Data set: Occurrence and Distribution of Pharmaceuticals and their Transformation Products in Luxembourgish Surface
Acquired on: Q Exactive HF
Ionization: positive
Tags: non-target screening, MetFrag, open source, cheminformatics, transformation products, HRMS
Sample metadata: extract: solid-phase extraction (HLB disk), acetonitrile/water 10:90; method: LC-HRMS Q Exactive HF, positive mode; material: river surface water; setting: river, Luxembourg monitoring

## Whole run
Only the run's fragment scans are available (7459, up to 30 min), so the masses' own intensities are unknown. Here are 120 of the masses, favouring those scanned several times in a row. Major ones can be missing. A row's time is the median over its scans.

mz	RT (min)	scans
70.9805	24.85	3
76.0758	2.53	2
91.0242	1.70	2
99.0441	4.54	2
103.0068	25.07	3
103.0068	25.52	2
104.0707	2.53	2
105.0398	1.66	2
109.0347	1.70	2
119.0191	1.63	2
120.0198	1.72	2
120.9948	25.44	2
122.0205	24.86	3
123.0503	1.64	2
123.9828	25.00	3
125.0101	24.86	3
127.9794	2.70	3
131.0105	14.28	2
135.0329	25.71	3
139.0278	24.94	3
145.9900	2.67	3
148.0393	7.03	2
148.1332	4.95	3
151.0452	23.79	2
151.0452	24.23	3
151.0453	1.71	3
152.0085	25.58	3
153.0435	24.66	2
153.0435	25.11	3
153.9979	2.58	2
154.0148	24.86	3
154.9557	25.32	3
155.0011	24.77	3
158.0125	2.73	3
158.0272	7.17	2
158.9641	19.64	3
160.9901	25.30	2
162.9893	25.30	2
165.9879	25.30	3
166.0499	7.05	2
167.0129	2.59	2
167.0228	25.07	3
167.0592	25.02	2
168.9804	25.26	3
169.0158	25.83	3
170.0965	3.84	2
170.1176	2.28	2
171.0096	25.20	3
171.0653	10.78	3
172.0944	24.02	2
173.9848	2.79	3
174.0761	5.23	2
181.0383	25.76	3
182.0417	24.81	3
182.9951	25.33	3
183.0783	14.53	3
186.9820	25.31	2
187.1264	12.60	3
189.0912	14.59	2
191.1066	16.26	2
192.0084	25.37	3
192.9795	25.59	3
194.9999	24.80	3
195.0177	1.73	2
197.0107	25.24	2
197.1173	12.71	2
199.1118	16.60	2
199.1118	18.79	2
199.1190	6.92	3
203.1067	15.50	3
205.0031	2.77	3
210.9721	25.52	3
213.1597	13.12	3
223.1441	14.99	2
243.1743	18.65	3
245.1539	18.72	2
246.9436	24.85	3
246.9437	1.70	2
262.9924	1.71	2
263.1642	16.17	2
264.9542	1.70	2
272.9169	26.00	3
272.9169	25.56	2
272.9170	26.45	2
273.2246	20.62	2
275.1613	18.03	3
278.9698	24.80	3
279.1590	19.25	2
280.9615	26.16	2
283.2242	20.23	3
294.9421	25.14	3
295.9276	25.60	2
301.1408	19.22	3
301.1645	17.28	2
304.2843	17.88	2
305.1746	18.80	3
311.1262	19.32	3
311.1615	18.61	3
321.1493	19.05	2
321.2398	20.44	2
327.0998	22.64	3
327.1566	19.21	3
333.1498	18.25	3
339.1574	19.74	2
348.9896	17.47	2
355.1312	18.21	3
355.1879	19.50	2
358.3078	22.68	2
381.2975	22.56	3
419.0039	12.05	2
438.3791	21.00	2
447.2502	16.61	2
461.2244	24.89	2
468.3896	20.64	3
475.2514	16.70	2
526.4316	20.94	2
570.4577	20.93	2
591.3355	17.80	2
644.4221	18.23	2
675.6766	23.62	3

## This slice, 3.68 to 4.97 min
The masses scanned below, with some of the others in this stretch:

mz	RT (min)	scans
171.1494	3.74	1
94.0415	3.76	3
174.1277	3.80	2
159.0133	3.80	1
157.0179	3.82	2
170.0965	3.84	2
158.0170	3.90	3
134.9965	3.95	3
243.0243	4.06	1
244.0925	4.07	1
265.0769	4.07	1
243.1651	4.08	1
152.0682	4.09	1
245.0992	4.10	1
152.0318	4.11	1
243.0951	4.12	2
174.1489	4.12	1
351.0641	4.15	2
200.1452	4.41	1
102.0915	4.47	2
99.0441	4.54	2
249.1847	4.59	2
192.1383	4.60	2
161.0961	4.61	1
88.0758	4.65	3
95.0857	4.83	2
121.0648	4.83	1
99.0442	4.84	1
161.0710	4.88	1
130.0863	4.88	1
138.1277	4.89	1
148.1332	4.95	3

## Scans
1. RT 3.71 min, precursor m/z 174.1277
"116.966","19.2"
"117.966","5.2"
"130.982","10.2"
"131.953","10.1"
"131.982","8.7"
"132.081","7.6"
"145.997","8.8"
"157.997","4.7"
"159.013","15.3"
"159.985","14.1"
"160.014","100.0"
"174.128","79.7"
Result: Ion formula C12H16N+; adduct and structure open. Another ion of the same compound would help confirm this. Much of the strong signal is not assigned to this ion.

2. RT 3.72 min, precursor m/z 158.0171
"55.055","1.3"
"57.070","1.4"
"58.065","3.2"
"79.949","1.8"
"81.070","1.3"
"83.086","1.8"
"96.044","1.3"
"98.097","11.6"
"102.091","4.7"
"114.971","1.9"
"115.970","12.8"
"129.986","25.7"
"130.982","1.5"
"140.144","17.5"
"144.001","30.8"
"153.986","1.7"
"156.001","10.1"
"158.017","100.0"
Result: Likely metal adduct ion. Confidence 0.65.

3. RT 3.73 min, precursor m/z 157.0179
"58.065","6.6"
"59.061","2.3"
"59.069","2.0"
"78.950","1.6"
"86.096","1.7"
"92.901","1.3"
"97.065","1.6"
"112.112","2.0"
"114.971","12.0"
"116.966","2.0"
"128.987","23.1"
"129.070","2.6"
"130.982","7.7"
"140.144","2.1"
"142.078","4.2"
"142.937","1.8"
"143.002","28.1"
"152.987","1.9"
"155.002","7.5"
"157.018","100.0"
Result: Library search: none. Formula: undetermined. Neutral losses: C2H4 to 128.987, C3H6 to 114.971.

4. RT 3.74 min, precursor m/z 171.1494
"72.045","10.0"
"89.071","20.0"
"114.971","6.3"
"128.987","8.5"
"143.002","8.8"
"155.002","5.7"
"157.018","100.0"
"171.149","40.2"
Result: Best ion formula, uncertain: C9H19N2O+. Much of the strong signal is not assigned to this ion.

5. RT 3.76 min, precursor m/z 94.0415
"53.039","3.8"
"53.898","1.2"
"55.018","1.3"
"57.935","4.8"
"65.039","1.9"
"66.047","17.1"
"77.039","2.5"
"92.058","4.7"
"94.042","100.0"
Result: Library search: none. Formula: undetermined. Neutral losses: CO to 66.047. By mass alone: 77.039 C6H5+, 65.039 C5H5+, 55.018 C3H3O+, 53.039 C4H5+.

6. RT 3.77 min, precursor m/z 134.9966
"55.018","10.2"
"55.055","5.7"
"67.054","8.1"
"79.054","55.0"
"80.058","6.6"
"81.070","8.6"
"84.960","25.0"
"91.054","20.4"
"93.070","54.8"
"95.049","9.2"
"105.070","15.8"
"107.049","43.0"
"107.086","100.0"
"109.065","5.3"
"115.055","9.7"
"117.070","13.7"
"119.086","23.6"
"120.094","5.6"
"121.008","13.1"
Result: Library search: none. Formula: undetermined. By mass alone: 55.018 C3H3O+.

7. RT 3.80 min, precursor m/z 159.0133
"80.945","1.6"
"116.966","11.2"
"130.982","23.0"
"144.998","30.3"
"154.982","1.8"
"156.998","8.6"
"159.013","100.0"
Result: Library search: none. Formula: undetermined. Neutral losses: C2H4 to 130.982, C3H6 to 116.966.

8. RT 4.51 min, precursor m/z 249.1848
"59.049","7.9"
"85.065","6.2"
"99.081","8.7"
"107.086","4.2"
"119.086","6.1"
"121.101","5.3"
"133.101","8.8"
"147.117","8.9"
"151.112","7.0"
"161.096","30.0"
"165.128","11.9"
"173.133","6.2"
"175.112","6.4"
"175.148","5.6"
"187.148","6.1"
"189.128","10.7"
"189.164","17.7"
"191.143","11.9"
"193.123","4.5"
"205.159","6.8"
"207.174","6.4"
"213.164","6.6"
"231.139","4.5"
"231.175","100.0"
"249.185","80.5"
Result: Likely formula C16H24O2 ([M+H]+, ion C16H25O2+). Confidence 0.80.
Peak assignments: 59.049 = C3H7O+; 85.065 = C5H9O+; 99.081 = C6H11O+; 107.086 = C8H11+; 119.086 = C9H11+; 121.101 = C9H13+; 133.101 = C10H13+; 147.117 = C11H15+; 151.112 = C10H15O+ (loss of C6H10O); 161.096 = C11H13O+ (loss of C5H12O); 165.128 = C11H17O+ (loss of C5H8O); 173.133 = C13H17+ (loss of C3H8O2); 175.112 = C12H15O+ (loss of C4H10O); 175.148 = C13H19+ (loss of C3H6O2); 187.148 = C14H19+ (loss of C2H6O2); 189.128 = C13H17O+ (loss of C3H8O); 189.164 = C14H21+ (loss of C2H4O2); 191.143 = C13H19O+ (loss of C3H6O); 193.123 = C12H17O2+ (loss of C4H8); 205.159 = C14H21O+ (loss of C2H4O); 207.174 = C14H23O+ (loss of C2H2O); 213.164 = C16H21+ (loss of 2 H2O); 231.175 = C16H23O+ (loss of H2O); 249.185 = C16H25O2+ precursor

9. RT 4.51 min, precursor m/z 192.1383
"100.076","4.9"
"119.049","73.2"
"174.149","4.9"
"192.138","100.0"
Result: Ion formula C12H18NO+; adduct and structure open. Confidence 1.00. Class: Benzene and substituted derivatives.
Peak assignments: 100.076 = C5H10NO+ (loss of C7H8); 119.049 = C8H7O+ (loss of C4H11N); 192.138 = C12H18NO+ precursor

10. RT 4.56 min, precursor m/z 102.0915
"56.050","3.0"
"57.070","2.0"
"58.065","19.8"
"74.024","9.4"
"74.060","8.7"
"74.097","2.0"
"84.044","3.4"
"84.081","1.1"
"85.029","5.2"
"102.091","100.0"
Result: Ion formula C5H12NO+; adduct and structure open. Confidence 1.00.
Peak assignments: 56.050 = C3H6N+ (loss of C2H6O); 57.070 = C4H9+ (loss of CH3NO); 58.065 = C3H8N+ (loss of C2H4O); 74.060 = C3H8NO+ (loss of C2H4); 74.097 = C4H12N+ (loss of CO); 84.081 = C5H10N+ (loss of H2O); 102.091 = C5H12NO+ precursor

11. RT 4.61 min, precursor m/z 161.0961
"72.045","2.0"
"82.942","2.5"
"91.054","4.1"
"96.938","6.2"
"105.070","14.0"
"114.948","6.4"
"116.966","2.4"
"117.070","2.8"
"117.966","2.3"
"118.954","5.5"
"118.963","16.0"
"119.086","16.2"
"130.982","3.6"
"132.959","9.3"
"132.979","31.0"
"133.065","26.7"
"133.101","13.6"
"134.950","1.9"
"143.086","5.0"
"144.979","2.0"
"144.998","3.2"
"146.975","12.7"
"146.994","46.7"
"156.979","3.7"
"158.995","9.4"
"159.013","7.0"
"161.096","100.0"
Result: Best ion formula, uncertain: C11H13O+.

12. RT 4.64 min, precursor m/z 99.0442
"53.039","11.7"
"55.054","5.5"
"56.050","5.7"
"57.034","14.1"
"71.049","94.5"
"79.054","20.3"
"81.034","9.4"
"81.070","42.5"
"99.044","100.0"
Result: Ion formula C5H7O2+; adduct and structure open. Confidence 1.00.
Peak assignments: 53.039 = C4H5+ (loss of CH2O2); 55.054 = C4H7+ (loss of CO2); 57.034 = C3H5O+ (loss of C2H2O); 71.049 = C4H7O+ (loss of CO); 81.034 = C5H5O+ (loss of H2O); 99.044 = C5H7O2+ precursor

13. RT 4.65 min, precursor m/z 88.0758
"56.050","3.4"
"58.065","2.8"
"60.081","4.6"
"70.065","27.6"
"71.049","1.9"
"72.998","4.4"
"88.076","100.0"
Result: Likely formula C4H9NO ([M+H]+, ion C4H10NO+). Confidence 0.92.
Chance of each structure for C4H9NO [M+H]+: 3-iminobutan-2-ol, CC(=N)C(C)O 0.07; 4-iminobutan-2-ol, CC(O)CC=N 0.07; 4-iminobutan-1-ol, N=CCCCO 0.05; not listed 0.81
Peak assignments: 56.050 = C3H6N+ (loss of CH4O); 58.065 = C3H8N+ (loss of CH2O); 60.081 = C3H10N+ (loss of CO); 70.065 = C4H8N+ (loss of H2O); 71.049 = C4H7O+ (loss of NH3); 88.076 = C4H10NO+ precursor

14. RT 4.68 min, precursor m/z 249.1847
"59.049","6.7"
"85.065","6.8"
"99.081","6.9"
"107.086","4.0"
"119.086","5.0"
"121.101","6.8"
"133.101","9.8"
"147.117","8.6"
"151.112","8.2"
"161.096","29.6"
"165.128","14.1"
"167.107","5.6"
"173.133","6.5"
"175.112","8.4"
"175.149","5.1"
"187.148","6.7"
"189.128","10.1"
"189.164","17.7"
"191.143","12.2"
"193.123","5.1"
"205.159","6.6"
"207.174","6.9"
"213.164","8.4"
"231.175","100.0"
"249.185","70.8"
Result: Likely formula C16H24O2 ([M+H]+, ion C16H25O2+). Confidence 0.80.
Peak assignments: 59.049 = C3H7O+; 85.065 = C5H9O+; 99.081 = C6H11O+; 107.086 = C8H11+; 119.086 = C9H11+; 121.101 = C9H13+; 133.101 = C10H13+; 147.117 = C11H15+; 151.112 = C10H15O+ (loss of C6H10O); 161.096 = C11H13O+ (loss of C5H12O); 165.128 = C11H17O+ (loss of C5H8O); 167.107 = C10H15O2+ (loss of C6H10); 173.133 = C13H17+ (loss of C3H8O2); 175.112 = C12H15O+ (loss of C4H10O); 175.149 = C13H19+ (loss of C3H6O2); 187.148 = C14H19+ (loss of C2H6O2); 189.128 = C13H17O+ (loss of C3H8O); 189.164 = C14H21+ (loss of C2H4O2); 191.143 = C13H19O+ (loss of C3H6O); 193.123 = C12H17O2+ (loss of C4H8); 205.159 = C14H21O+ (loss of C2H4O); 207.174 = C14H23O+ (loss of C2H2O); 213.164 = C16H21+ (loss of 2 H2O); 231.175 = C16H23O+ (loss of H2O); 249.185 = C16H25O2+ precursor

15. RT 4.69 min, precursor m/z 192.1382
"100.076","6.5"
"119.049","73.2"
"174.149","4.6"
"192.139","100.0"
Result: Ion formula C12H18NO+; adduct and structure open. Confidence 1.00.
Peak assignments: 100.076 = C5H10NO+ (loss of C7H8); 119.049 = C8H7O+ (loss of C4H11N); 192.139 = C12H18NO+ precursor

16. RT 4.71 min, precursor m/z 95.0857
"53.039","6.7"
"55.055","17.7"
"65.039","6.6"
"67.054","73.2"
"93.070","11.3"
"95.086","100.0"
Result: Ion formula C7H11+; adduct and structure open. Confidence 1.00.
Chance of each structure for C7H12O [M+H-H2O]+: 2E,4Z-Heptadien-1-ol, CCC=CC=CCO 0.11; not listed 0.89
Peak assignments: 53.039 = C4H5+ (loss of C3H6); 55.055 = C4H7+ (loss of C3H4); 65.039 = C5H5+ (loss of C2H6); 67.054 = C5H7+ (loss of C2H4); 95.086 = C7H11+ precursor

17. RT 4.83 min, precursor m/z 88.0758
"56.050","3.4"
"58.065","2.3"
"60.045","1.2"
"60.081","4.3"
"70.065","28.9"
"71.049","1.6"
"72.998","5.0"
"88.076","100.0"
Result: Ion formula C4H10NO+; adduct and structure open. Confidence 1.00.
Peak assignments: 56.050 = C3H6N+ (loss of CH4O); 58.065 = C3H8N+ (loss of CH2O); 60.045 = C2H6NO+ (loss of C2H4); 60.081 = C3H10N+ (loss of CO); 70.065 = C4H8N+ (loss of H2O); 71.049 = C4H7O+ (loss of NH3); 88.076 = C4H10NO+ precursor

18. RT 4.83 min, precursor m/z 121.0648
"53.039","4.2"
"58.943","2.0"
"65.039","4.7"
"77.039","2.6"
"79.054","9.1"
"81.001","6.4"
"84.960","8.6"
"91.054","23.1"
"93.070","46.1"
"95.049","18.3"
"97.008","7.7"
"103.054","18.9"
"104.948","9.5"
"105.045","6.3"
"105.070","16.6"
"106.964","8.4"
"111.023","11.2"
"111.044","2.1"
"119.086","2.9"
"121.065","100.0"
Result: Ion formula C8H9O+; adduct and structure open. Confidence 1.00.
Peak assignments: 53.039 = C4H5+ (loss of C4H4O); 65.039 = C5H5+ (loss of C3H4O); 77.039 = C6H5+ (loss of C2H4O); 79.054 = C6H7+ (loss of C2H2O); 91.054 = C7H7+ (loss of CH2O); 93.070 = C7H9+ (loss of CO); 95.049 = C6H7O+ (loss of C2H2); 103.054 = C8H7+ (loss of H2O); 121.065 = C8H9O+ precursor

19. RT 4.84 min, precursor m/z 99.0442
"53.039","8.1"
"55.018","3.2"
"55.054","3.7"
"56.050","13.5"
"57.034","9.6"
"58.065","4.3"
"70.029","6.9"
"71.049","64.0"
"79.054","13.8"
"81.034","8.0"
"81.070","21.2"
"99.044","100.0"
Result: Likely formula C5H6O2 ([M+H]+, ion C5H7O2+). Confidence 0.84.
Peak assignments: 53.039 = C4H5+ (loss of CH2O2); 55.018 = C3H3O+ (loss of C2H4O); 55.054 = C4H7+ (loss of CO2); 57.034 = C3H5O+ (loss of C2H2O); 71.049 = C4H7O+ (loss of CO); 81.034 = C5H5O+ (loss of H2O); 99.044 = C5H7O2+ precursor

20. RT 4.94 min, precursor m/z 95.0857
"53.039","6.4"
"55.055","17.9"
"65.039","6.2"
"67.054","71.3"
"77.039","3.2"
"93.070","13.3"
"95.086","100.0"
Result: Ion formula C7H11+; adduct and structure open. Confidence 1.00.
Chance of each structure for C7H12O [M+H-H2O]+: 2E,4Z-Heptadien-1-ol, CCC=CC=CCO 0.11; not listed 0.89
Peak assignments: 53.039 = C4H5+ (loss of C3H6); 55.055 = C4H7+ (loss of C3H4); 65.039 = C5H5+ (loss of C2H6); 67.054 = C5H7+ (loss of C2H4); 95.086 = C7H11+ precursor

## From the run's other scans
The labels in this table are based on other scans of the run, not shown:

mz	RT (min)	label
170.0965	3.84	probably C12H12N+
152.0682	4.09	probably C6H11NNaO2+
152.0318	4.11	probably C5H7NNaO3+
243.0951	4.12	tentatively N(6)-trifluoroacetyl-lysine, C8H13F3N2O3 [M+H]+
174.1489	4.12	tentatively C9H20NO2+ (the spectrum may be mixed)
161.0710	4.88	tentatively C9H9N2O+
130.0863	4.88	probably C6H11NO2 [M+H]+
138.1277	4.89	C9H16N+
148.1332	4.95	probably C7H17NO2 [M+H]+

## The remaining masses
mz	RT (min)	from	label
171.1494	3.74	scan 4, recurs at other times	tentatively C9H19N2O+ (the spectrum may be mixed) (perhaps background, or a peak's tail)
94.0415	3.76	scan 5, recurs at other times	unassigned (perhaps background, or a peak's tail)
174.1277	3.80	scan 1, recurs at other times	probably C12H16N+ (the spectrum may be mixed) (perhaps background, or a peak's tail)
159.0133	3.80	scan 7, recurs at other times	unassigned (perhaps background, or a peak's tail)
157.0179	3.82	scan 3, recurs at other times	unassigned (perhaps background, or a peak's tail)
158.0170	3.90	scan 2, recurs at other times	probably a metal adduct ion (perhaps background, or a peak's tail)
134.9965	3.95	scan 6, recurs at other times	unassigned (perhaps background, or a peak's tail)
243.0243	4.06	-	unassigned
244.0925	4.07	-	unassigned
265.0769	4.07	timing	probably [M+Na]+ of the molecule that gives 243.0951 (tentatively N(6)-trifluoroacetyl-lysine)
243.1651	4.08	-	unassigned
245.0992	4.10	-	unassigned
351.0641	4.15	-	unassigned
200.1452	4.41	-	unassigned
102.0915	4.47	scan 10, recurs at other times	C5H12NO+ (perhaps background, or a peak's tail)
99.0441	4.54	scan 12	C5H7O2+
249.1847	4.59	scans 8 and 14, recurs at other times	probably C16H24O2 [M+H]+ (perhaps background, or a peak's tail)
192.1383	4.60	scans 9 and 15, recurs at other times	C12H18NO+ (perhaps background, or a peak's tail)
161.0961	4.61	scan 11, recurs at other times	tentatively C11H13O+ (perhaps background, or a peak's tail)
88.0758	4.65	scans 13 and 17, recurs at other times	probably C4H9NO [M+H]+ (perhaps background, or a peak's tail)
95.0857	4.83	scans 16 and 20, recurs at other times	C7H11+ (perhaps background, or a peak's tail)
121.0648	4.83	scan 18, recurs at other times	C8H9O+ (perhaps background, or a peak's tail)
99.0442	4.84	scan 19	probably C5H6O2 [M+H]+

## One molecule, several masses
- At 4.12 min, 2 masses probably come from one molecule, tentatively N(6)-trifluoroacetyl-lysine (C8H13F3N2O3): 243.0951 [M+H]+ and 265.0769 [M+Na]+.